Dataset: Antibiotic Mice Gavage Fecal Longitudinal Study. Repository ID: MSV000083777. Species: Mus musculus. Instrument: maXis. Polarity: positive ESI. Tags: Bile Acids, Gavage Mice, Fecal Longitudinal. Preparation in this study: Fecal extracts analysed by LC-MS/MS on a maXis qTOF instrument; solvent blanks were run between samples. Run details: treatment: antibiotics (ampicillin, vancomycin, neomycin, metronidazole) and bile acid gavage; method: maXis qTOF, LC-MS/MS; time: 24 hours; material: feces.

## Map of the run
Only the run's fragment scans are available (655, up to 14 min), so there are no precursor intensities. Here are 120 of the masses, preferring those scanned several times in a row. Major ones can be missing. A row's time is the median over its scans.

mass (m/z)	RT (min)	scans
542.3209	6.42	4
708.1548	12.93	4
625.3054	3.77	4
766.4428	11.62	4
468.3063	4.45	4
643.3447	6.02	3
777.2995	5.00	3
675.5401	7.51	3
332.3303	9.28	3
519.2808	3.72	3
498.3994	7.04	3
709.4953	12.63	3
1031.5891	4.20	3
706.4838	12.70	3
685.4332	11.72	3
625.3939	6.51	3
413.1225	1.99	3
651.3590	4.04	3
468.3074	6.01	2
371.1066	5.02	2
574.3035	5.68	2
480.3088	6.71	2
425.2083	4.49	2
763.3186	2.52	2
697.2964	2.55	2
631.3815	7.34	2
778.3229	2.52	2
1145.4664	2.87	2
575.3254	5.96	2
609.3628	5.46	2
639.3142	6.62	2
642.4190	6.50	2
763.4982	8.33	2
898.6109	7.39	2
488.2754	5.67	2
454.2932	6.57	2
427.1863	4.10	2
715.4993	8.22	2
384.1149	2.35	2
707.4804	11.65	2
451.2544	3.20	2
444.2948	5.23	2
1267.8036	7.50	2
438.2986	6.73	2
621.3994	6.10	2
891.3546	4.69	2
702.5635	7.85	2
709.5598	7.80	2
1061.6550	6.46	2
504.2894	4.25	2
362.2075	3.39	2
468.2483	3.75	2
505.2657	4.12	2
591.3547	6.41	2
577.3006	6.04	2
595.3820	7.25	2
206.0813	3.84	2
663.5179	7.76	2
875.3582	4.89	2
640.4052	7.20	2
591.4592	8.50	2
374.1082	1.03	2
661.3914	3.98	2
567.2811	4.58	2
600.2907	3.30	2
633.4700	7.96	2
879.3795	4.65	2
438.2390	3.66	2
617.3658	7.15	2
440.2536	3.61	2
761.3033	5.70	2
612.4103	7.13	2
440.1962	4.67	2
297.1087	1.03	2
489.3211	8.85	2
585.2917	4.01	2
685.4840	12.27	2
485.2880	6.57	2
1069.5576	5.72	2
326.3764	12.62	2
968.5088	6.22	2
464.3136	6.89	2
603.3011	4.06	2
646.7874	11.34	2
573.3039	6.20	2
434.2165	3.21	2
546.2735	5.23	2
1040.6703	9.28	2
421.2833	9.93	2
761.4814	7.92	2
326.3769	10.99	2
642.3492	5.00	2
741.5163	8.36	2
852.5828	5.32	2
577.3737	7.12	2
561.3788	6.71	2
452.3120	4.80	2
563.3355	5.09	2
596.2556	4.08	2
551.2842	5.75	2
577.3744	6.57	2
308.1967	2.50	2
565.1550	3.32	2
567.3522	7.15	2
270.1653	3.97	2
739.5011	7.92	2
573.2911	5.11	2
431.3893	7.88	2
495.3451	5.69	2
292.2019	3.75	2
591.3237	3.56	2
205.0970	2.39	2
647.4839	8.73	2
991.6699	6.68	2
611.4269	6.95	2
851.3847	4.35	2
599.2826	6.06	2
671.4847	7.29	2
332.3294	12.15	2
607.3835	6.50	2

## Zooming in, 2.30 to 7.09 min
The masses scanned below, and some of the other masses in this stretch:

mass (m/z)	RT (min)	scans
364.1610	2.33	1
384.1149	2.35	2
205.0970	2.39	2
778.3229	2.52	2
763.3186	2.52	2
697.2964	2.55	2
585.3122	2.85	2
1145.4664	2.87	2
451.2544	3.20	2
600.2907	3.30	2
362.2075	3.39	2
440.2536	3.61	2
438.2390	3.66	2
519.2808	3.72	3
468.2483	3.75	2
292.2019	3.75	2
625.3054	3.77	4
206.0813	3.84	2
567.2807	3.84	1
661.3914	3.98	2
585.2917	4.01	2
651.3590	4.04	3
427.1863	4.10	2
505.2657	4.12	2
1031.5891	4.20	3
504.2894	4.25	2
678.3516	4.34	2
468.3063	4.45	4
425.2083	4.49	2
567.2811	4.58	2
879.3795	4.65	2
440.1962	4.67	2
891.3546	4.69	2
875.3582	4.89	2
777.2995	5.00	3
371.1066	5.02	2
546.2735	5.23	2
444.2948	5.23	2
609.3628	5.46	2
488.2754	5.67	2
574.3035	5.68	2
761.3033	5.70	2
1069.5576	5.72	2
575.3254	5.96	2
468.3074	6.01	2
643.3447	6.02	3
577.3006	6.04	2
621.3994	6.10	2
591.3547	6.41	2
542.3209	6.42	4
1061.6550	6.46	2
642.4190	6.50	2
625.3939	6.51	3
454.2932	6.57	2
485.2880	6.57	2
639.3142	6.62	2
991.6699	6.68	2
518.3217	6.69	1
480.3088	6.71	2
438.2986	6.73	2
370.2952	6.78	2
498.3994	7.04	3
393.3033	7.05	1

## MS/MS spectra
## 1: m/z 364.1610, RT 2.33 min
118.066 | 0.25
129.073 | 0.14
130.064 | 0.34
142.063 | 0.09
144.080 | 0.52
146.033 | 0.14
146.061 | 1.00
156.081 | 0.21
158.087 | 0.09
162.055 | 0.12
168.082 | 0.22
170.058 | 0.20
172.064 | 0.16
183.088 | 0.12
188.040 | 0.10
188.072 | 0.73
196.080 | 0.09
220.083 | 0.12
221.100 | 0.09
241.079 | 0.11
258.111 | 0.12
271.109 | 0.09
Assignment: Fragments with one fitting formula: 156.081 C11H10N+, 144.080 C10H10N+, 118.066 C8H8N+. No confident formula. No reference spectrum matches.

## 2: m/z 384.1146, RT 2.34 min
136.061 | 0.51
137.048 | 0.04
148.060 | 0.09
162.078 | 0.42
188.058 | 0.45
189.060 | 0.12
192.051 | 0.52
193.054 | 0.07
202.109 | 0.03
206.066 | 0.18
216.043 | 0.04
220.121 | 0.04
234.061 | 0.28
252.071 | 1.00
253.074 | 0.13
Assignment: C14H17N5O8, [M+H]+: S-N6-succinyladenosine or an isomer (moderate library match). O=C(O)CC(Nc1ncnc2c1ncn2C1OC(CO)C(O)C1O)C(=O)O. Class: Nucleosides, nucleotides, and analogues / Purine nucleosides.
Peaks:
- m/z 148.060 C5H10NO4+
- m/z 162.078 C7H8N5+
- m/z 188.058 C8H6N5O+
- m/z 206.066 C7H12NO6+
- m/z 234.061 C8H12NO7+
- m/z 252.071 C8H14NO8+

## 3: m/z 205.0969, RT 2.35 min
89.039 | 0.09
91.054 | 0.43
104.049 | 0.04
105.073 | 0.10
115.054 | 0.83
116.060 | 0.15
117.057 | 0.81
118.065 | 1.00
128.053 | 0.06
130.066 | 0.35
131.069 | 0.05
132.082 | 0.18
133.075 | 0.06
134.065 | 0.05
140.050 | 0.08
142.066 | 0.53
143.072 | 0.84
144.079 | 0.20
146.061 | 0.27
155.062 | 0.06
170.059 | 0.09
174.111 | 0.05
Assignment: [M+H]+, C11H12N2O2, NC(Cc1c[nH]c2ccccc12)C(=O)O, Tryptophan [level 2] Regioisomers cannot be ruled out by MS2. Class: Organoheterocyclic compounds > Indoles and derivatives.
Peaks:
- m/z 89.039 C7H5+
- m/z 91.054 C7H7+
- m/z 115.054 C9H7+ (loss of C2H6N2O2)
- m/z 117.057 C8H7N+•
- m/z 118.065 C8H8N+ (loss of C3H5NO2)
- m/z 130.066 C9H8N+ indolylmethyl (quinolinium)
- m/z 140.050 C10H6N+
- m/z 142.066 C10H8N+ (loss of CH5NO2)
- m/z 143.072 C10H9N+•
- m/z 146.061 C9H8NO+ (loss of C2H5NO)

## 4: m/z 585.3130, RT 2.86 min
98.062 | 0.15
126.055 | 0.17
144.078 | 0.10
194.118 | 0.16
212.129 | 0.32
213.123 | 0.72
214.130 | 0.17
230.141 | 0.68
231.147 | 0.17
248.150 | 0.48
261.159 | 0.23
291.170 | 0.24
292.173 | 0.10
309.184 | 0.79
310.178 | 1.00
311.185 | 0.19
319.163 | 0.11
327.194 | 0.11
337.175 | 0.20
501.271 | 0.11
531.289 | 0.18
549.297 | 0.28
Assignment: Likely formula C27H44N4O10 ([M+H]+, ion C27H45N4O10+). (p = 0.93). Class: Carboxylic acids and derivatives.
Ranked candidates for C27H44N4O10 [M+H]+:
- CC(C)CC(NCC(=O)C(O)C(O)C(O)CO)C(=O)N1CCCC1C(=O)N1CCCC1C(=O)N1CCCC1C(=O)O (in silico) 0.15
- CCC(C)C(NCC(=O)C(O)C(O)C(O)CO)C(=O)N1CCCC1C(=O)N1CCCC1C(=O)N1CCCC1C(=O)O (in silico) 0.05
- other 0.80
Peaks:
- m/z 126.055 C6H8NO2+
- m/z 194.118 C11H16NO2+
- m/z 212.129 C11H18NO3+
- m/z 213.123 C10H17N2O3+
- m/z 230.141 C14H18N2O+•
- m/z 248.150 C11H22NO5+
- m/z 261.159 C15H21N2O2+
- m/z 291.170 C16H23N2O3+
- m/z 309.184 C21H25O2+
- m/z 311.185 C17H27O5+
- m/z 337.175 C17H25N2O5+
- m/z 531.289 C25H43N2O10+ (loss of C2H2N2)

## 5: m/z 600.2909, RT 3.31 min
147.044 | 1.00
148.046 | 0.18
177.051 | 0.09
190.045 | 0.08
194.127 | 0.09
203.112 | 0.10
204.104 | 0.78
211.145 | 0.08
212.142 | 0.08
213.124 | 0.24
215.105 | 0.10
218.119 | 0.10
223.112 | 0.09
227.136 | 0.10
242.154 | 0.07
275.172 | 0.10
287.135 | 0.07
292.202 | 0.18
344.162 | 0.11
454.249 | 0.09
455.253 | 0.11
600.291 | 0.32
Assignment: Ion formula C31H42N3O9+; adduct and structure open. (p = 0.98).
Peaks:
- m/z 147.044 C9H7O2+
- m/z 177.051 C5H9N2O5+
- m/z 190.045 C5H8N3O5+
- m/z 211.145 C11H19N2O2+
- m/z 213.124 C10H17N2O3+
- m/z 218.119 C13H16NO2+
- m/z 223.112 C16H15O+
- m/z 242.154 C16H20NO+
- m/z 287.135 C10H23O9+
- m/z 292.202 C16H26N3O2+
- m/z 454.249 C29H32N3O2+
- m/z 455.253 C26H35N2O5+
- m/z 600.291 C31H42N3O9+ (precursor)

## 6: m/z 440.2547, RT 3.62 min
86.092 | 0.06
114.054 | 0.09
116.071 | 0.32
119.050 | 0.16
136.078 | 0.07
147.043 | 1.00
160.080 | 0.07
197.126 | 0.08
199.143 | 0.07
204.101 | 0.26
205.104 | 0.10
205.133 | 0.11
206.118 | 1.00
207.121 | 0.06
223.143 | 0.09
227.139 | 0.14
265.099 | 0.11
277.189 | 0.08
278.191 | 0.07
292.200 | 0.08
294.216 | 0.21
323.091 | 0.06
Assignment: Likely formula C25H33N3O4 ([M+H]+, ion C25H34N3O4+). (p = 0.94).
Ranked candidates for C25H33N3O4 [M+H]+:
- O=C(C=Cc1ccc(O)cc1)NCCCCNCCCNC(=O)CCc1ccc(O)cc1 (in silico) 0.19
- other 0.81
Peaks:
- m/z 116.071 C5H10NO2+
- m/z 147.043 C9H7O2+
- m/z 199.143 C10H19N2O2+
- m/z 204.101 C12H14NO2+
- m/z 205.133 C12H17N2O+
- m/z 206.118 C12H16NO2+
- m/z 223.143 C12H19N2O2+
- m/z 227.139 C11H19N2O3+
- m/z 278.191 C20H24N+

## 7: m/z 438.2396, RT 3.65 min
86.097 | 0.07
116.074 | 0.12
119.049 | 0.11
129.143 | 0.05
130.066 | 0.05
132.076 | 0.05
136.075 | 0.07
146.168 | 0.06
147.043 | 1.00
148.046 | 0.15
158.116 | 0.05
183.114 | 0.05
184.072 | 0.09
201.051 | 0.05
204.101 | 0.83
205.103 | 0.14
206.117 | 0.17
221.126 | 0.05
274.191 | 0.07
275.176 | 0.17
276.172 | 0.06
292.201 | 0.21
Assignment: Tentative: Dicoumaroyl Spermidine (C25H31N3O4, [M+H]+), O=C(C=Cc1ccc(O)cc1)NCCCCNCCCNC(=O)C=Cc1ccc(O)cc1, or a close isomer. Compound class: Benzene and substituted derivatives.
Peaks:
- m/z 119.049 C8H7O+
- m/z 147.043 C7H5N3O+•
- m/z 204.101 C12H14NO2+
- m/z 274.191 C16H24N3O+
- m/z 275.176 C16H23N2O2+
- m/z 292.201 C16H26N3O2+

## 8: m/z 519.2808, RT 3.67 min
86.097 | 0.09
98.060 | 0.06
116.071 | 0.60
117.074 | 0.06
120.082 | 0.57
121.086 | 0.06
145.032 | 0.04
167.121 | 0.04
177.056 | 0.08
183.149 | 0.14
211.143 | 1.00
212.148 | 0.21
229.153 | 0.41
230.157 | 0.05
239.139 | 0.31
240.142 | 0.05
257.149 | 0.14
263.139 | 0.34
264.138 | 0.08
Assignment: Ion formula C26H39N4O7+; adduct and structure open. (p = 0.91). Class: Carboxylic acids and derivatives.
Peaks:
- m/z 86.097 C5H12N+
- m/z 98.060 C5H8NO+
- m/z 116.071 C5H10NO2+
- m/z 120.082 C8H10N+
- m/z 177.056 C10H9O3+
- m/z 183.149 C10H19N2O+
- m/z 211.143 C11H19N2O2+
- m/z 239.139 C12H19N2O3+
- m/z 257.149 C12H21N2O4+
- m/z 263.139 C14H19N2O3+
- m/z 264.138 C18H18NO+

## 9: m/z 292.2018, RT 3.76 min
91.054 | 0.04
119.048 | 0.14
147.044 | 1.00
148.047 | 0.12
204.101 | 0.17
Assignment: Likely formula C16H25N3O2 ([M+H]+, ion C16H26N3O2+). (p = 0.95).
Ranked candidates for C16H25N3O2 [M+H]+:
- p-Coumaroyl spermidine, NCCCNCCCCNC(=O)C=Cc1ccc(O)cc1 0.18
- NCCCCNCCCNC(=O)C=Cc1ccc(O)cc1 (in silico) 0.16
- other 0.66
Peaks:
- m/z 119.048 C8H7O+
- m/z 147.044 C9H7O2+
- m/z 204.101 C12H14NO2+ (loss of C4H12N2)

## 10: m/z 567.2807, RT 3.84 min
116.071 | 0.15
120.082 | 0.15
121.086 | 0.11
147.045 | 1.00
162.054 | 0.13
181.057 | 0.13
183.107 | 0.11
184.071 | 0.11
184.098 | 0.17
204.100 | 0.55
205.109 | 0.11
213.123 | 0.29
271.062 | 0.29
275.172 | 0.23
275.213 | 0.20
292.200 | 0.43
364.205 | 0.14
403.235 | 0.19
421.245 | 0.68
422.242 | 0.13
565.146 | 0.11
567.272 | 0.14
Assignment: Likely formula C30H38N4O7 ([M+H]+, ion C30H39N4O7+). (p = 0.78).
Ranked candidates for C30H38N4O7 [M+H]+:
- NC(CCC(=O)NCCCNCCCCN(C(=O)C=Cc1ccc(O)cc1)C(=O)C=Cc1ccc(O)cc1)C(=O)O (in silico) 0.10
- other 0.90
Peaks:
- m/z 116.071 C5H10NO2+
- m/z 120.082 C8H10N+
- m/z 121.086 C5H13O3+
- m/z 147.045 C9H7O2+
- m/z 162.054 C9H8NO2+
- m/z 184.098 C9H14NO3+
- m/z 205.109 C10H13N4O+
- m/z 213.123 C10H17N2O3+
- m/z 275.172 C11H23N4O4+
- m/z 275.213 C17H27N2O+
- m/z 292.200 C16H26N3O2+
- m/z 364.205 C27H26N+
- m/z 403.235 C21H31N4O4+
- m/z 421.245 C21H33N4O5+

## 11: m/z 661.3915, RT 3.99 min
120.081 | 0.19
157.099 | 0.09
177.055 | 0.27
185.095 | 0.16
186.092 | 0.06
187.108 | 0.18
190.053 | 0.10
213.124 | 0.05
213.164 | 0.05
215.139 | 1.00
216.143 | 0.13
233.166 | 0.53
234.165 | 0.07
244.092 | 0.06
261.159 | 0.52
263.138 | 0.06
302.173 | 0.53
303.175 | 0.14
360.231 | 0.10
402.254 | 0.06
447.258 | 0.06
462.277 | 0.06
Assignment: Likely formula C33H52N6O8 ([M+H]+, ion C33H53N6O8+). (p = 0.94). Class: Polypeptides.
Ranked candidates for C33H52N6O8 [M+H]+:
- CC(C)CC(NC(=O)C(N)Cc1ccccc1)C(=O)NC(C(=O)NC(CO)C(=O)N1CCCC1C(=O)NC(C(=O)O)C(C)C)C(C)C (in silico) 0.09
- CCC(C)C(NC(=O)C(N)Cc1ccccc1)C(=O)NC(C(=O)NC(CO)C(=O)N1CCCC1C(=O)NC(C(=O)O)C(C)C)C(C)C (in silico) 0.05
- other 0.86
Peaks:
- m/z 120.081 C8H10N+
- m/z 177.055 C10H9O3+
- m/z 185.095 C11H11N3+•
- m/z 186.092 C12H12NO+
- m/z 187.108 C8H15N2O3+
- m/z 213.124 C10H17N2O3+
- m/z 213.164 C16H21+
- m/z 215.139 C10H19N2O3+
- m/z 233.166 C14H21N2O+
- m/z 244.092 C9H14N3O5+
- m/z 261.159 C15H21N2O2+
- m/z 263.138 C14H19N2O3+
- m/z 402.254 C14H36N5O8+

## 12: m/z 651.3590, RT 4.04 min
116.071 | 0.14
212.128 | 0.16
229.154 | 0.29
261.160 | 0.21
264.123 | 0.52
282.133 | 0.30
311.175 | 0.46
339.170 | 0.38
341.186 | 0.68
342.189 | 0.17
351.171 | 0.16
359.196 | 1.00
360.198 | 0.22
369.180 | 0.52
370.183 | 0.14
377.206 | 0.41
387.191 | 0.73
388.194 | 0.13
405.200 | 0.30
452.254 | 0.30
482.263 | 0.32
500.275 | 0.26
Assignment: Likely formula C32H50N4O10 ([M+H]+, ion C32H51N4O10+). (p = 0.94). Class: Carboxylic acids and derivatives.
Ranked candidates for C32H50N4O10 [M+H]+:
- CC(C)CC(NC(=O)C(Cc1ccccc1)NCC(=O)C(O)C(O)C(O)CO)C(=O)NC(CC(C)C)C(=O)N1CCCC1C(=O)O (in silico) 0.18
- other 0.82
Peaks:
- m/z 116.071 C5H10NO2+
- m/z 212.128 C11H18NO3+
- m/z 229.154 C11H21N2O3+
- m/z 261.160 C15H21N2O2+
- m/z 264.123 C14H18NO4+
- m/z 282.133 C14H20NO5+
- m/z 311.175 C19H23N2O2+
- m/z 339.170 C20H23N2O3+
- m/z 341.186 C20H25N2O3+
- m/z 351.171 C21H23N2O3+
- m/z 359.196 C20H27N2O4+
- m/z 369.180 C21H25N2O4+
- m/z 377.206 C20H29N2O5+
- m/z 387.191 C21H27N2O5+
- m/z 482.263 C24H38N2O8+•
- m/z 500.275 C27H38N3O6+

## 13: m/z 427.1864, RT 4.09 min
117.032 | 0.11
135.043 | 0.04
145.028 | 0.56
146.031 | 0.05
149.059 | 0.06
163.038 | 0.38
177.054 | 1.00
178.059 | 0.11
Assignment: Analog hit: Feruloylputrescine | COc1cc(C=CC(=O)NCCCCN)ccc1O | [M+H]+ | delta +162.0317 | +C9H6O3. That gives C23H26N2O6 ([M+H]+). Suggests a caffeoyl group added. The scaffold is a hypothesis.
Peaks:
- m/z 135.043 C8H7O2+
- m/z 145.028 C9H5O2+
- m/z 149.059 C9H9O2+
- m/z 177.054 C10H9O3+

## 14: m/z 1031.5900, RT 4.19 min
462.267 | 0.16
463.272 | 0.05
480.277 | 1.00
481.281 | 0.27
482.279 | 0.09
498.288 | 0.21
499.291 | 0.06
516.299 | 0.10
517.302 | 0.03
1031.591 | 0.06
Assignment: Ion formula C52H91N2O14S2+; adduct and structure open. (p = 1.00) Class: Steroids and steroid derivatives.

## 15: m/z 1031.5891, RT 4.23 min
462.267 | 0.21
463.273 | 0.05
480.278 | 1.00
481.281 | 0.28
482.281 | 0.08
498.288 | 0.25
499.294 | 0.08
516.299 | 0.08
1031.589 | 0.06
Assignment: Ion formula C52H91N2O14S2+; adduct and structure open. (p = 1.00) Class: Steroids and steroid derivatives.

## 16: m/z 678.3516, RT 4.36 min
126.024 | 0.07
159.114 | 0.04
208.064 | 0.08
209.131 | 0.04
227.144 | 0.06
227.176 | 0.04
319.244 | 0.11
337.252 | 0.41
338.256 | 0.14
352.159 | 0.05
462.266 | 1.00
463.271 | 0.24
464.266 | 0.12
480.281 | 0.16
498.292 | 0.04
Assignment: Likely formula C32H55NO12S ([M+H]+, ion C32H56NO12S+). (p = 0.95). Class: Steroids and steroid derivatives.
Ranked candidates for C32H55NO12S [M+H]+:
- CC(CCC(=O)NCCS(=O)(=O)O)C1CCC2C3C(O)CC4CC(OC5OC(CO)C(O)C(O)C5O)CCC4(C)C3CC(O)C12C 0.43
- other 0.57
Peaks:
- m/z 208.064 C7H14NO4S+
- m/z 209.131 C16H17+
- m/z 227.144 C16H19O+
- m/z 337.252 C24H33O+
- m/z 480.281 C22H42NO10+

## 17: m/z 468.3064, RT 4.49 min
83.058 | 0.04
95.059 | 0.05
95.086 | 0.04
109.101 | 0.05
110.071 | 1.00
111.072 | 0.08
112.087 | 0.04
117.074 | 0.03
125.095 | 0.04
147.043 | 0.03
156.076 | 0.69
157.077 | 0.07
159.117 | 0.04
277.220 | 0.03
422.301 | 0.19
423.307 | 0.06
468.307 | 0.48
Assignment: Likely formula C24H41N3O6 ([M+H]+, ion C24H42N3O6+). (p = 0.91). Class: Carboxylic acids and derivatives.
Peaks:
- m/z 109.101 C8H13+
- m/z 110.071 C5H8N3+
- m/z 156.076 C6H10N3O2+
- m/z 422.301 C23H40N3O4+ (loss of CH2O2)
- m/z 468.307 C24H42N3O6+ (precursor)

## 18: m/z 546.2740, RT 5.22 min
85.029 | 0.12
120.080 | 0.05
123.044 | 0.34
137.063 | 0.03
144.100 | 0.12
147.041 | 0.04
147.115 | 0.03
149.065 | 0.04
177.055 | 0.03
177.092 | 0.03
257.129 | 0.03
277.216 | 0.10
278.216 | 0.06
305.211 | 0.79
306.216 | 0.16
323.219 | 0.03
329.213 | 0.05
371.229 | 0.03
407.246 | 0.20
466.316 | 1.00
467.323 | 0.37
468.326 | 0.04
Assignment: Likely formula C26H43NO9S ([M+H]+, ion C26H44NO9S+). (p = 0.94).
Ranked candidates for C26H43NO9S [M+H]+:
- C[N+](C)(C)CC(CC(=O)[O-])OC(=O)CCCCCCCCCCCCc1cc(O)cc(OS(=O)(=O)O)c1 (in silico) 0.22
- other 0.78
Peaks:
- m/z 85.029 C4H5O2+
- m/z 123.044 C7H7O2+
- m/z 277.216 C18H29O2+
- m/z 278.216 C14H32NO2S+
- m/z 305.211 C19H29O3+
- m/z 407.246 C20H39O6S+
- m/z 466.316 C26H44NO6+ (loss of SO3)

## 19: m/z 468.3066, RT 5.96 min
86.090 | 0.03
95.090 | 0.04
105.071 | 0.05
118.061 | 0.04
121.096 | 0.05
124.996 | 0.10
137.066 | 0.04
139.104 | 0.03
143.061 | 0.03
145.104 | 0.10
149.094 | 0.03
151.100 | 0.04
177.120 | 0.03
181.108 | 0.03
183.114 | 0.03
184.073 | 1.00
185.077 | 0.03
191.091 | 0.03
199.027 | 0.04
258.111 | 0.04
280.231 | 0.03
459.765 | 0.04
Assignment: Ion formula C22H47NO7P+; adduct and structure open. (p = 0.99). Class: Glycerophospholipids.
Peaks:
- m/z 184.073 C5H15NO4P+

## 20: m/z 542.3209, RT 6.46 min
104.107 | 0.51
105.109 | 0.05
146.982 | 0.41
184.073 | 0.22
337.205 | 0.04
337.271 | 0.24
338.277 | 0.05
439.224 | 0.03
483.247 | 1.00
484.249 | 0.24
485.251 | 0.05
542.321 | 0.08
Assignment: Ion formula C26H50NNaO7P+; adduct and structure open. (p = 0.99). Class: Glycerophospholipids.
Peaks:
- m/z 104.107 C5H14NO+
- m/z 146.982 C2H5NaO4P+
- m/z 337.271 C19H38NaO3+
- m/z 483.247 C23H41NaO7P+ (loss of C3H9N)
- m/z 542.321 C26H50NNaO7P+ (precursor)

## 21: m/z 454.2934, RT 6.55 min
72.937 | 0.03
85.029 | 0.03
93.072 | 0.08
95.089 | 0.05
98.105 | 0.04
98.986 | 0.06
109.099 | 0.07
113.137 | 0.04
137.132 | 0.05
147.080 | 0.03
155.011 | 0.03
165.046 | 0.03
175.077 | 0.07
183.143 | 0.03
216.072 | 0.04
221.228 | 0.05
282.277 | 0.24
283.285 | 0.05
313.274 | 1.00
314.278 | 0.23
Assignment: Level 3: LPE 16:0 | C21H44NO7P | [M+H]+. The spectrum gives chain length, not branching or attachment site.
Peaks:
- m/z 137.132 C10H17+
- m/z 313.274 C19H37O3+

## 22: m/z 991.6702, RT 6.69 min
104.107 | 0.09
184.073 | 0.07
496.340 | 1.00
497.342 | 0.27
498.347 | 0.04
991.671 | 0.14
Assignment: Ion formula C48H101N2O14P2+; adduct and structure open. (p = 0.98). Class: Glycerophospholipids.
Peaks:
- m/z 104.107 C5H14NO+
- m/z 184.073 C5H15NO4P+
- m/z 991.671 C48H101N2O14P2+ (precursor)

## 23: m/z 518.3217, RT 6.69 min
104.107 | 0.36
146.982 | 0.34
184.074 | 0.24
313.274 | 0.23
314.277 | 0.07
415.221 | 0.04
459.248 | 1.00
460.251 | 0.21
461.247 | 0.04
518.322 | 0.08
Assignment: Tentative: LPC 16:0 (C24H50NO7P, [M+Na]+). Branching and the place of the chain on the backbone are not determined. Belongs to lysophosphatidylcholine.
Peaks:
- m/z 104.107 C5H14NO+
- m/z 146.982 C2H5NaO4P+
- m/z 313.274 C19H37O3+
- m/z 415.221 C19H37NaO6P+
- m/z 459.248 C21H41NaO7P+ (loss of C3H9N)
- m/z 518.322 C24H50NNaO7P+ (precursor)

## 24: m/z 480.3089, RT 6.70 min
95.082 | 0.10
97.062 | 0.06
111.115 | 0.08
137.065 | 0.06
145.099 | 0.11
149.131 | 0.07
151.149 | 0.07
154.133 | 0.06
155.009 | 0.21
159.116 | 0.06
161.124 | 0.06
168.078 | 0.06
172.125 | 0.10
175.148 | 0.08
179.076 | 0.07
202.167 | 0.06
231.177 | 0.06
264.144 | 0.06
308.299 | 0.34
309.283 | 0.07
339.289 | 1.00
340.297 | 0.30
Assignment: lysophosphatidylethanolamine; LPE 18:1; C23H46NO7P; [M+H]+. The chain is known only by its carbons and double bonds.
Peaks:
- m/z 168.078 C5H15NO3P+
- m/z 175.148 C13H19+
- m/z 339.289 C21H39O3+

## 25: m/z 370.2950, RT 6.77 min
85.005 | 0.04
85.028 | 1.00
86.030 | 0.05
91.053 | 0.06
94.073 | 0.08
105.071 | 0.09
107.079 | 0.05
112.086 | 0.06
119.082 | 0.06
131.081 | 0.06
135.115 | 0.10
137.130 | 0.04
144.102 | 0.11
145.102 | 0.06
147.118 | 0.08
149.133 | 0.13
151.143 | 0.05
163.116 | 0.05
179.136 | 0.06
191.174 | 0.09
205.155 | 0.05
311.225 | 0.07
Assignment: Ion formula C21H40NO4+; adduct and structure open. (p = 0.99).
Peaks:
- m/z 85.028 C4H5O2+
- m/z 144.102 C7H14NO2+
- m/z 149.133 C11H17+

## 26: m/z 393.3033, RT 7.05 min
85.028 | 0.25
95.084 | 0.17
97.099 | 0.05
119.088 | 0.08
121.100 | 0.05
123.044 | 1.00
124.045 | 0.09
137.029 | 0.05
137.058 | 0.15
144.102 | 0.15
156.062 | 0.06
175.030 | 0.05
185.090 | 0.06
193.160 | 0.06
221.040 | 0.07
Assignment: Fragments with one fitting formula: 144.102 C7H14NO2+, 123.044 C7H7O2+, 85.028 C4H5O2+. No confident formula. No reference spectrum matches.

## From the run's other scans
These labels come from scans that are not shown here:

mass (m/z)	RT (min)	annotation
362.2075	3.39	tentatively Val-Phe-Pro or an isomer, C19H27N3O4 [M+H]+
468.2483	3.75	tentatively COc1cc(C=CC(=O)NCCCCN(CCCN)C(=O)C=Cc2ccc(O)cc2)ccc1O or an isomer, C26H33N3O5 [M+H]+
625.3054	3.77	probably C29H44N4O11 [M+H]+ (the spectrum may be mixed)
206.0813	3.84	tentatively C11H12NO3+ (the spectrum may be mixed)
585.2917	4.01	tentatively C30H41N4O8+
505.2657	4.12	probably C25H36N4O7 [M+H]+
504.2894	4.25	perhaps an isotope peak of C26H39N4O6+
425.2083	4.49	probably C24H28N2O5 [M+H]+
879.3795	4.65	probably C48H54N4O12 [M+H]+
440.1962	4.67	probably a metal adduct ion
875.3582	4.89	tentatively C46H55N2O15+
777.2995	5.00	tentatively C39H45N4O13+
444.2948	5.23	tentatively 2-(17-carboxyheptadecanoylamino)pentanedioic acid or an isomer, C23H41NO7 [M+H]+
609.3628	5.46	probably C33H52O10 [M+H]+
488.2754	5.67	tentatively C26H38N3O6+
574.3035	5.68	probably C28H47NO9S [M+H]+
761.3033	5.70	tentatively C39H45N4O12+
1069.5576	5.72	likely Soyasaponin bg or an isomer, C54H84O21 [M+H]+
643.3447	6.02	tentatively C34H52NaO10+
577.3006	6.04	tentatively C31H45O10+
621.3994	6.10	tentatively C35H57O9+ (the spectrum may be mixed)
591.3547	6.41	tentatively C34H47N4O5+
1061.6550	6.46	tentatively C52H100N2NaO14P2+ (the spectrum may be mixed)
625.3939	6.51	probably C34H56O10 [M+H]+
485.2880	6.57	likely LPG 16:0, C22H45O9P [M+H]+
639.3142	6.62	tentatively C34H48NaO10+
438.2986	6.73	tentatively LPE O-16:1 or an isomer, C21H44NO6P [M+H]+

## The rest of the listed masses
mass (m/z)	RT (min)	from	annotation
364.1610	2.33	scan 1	not assigned
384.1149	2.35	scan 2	tentatively S-N6-succinyladenosine or an isomer, C14H17N5O8 [M+H]+
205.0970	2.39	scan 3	putatively Tryptophan, C11H12N2O2 [M+H]+
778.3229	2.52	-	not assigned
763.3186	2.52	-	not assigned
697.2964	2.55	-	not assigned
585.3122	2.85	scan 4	probably C27H44N4O10 [M+H]+
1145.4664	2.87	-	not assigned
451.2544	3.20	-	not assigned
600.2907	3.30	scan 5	C31H42N3O9+
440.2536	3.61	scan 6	probably C25H33N3O4 [M+H]+
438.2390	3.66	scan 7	tentatively Dicoumaroyl Spermidine or an isomer, C25H31N3O4 [M+H]+
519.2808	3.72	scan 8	C26H39N4O7+
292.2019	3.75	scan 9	probably C16H25N3O2 [M+H]+
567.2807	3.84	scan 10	probably C30H38N4O7 [M+H]+
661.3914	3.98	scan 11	probably C33H52N6O8 [M+H]+
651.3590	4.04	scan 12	probably C32H50N4O10 [M+H]+
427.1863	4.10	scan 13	probably C23H26N2O6 [M+H]+
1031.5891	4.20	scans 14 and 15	C52H91N2O14S2+
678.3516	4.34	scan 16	probably C32H55NO12S [M+H]+
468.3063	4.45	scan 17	probably C24H41N3O6 [M+H]+
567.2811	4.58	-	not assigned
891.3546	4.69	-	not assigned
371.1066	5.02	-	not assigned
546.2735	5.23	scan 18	probably C26H43NO9S [M+H]+
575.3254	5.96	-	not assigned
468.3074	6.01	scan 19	C22H47NO7P+
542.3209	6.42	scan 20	C26H50NNaO7P+
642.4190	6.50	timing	probably [M+NH4]+ of the molecule that gives 625.3939 (C34H56O10)
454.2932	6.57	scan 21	LPE 16:0, C21H44NO7P [M+H]+
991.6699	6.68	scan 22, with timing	probably [2M+H]+ of the molecule that gives 518.3217 (tentatively LPC 16:0 or an isomer)
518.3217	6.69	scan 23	tentatively LPC 16:0 or an isomer, C24H50NO7P [M+Na]+
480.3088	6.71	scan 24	LPE 18:1, C23H46NO7P [M+H]+
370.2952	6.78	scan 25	C21H40NO4+
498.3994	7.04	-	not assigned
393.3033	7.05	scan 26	not assigned

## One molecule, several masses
- At 6.51 min, 2 masses probably come from one molecule, C34H56O10: 625.3939 [M+H]+ and 642.4190 [M+NH4]+.
- At 6.69 min, 2 masses probably come from one molecule, tentatively LPC 16:0 or an isomer (C24H50NO7P): 518.3217 [M+Na]+ and 991.6699 [2M+H]+.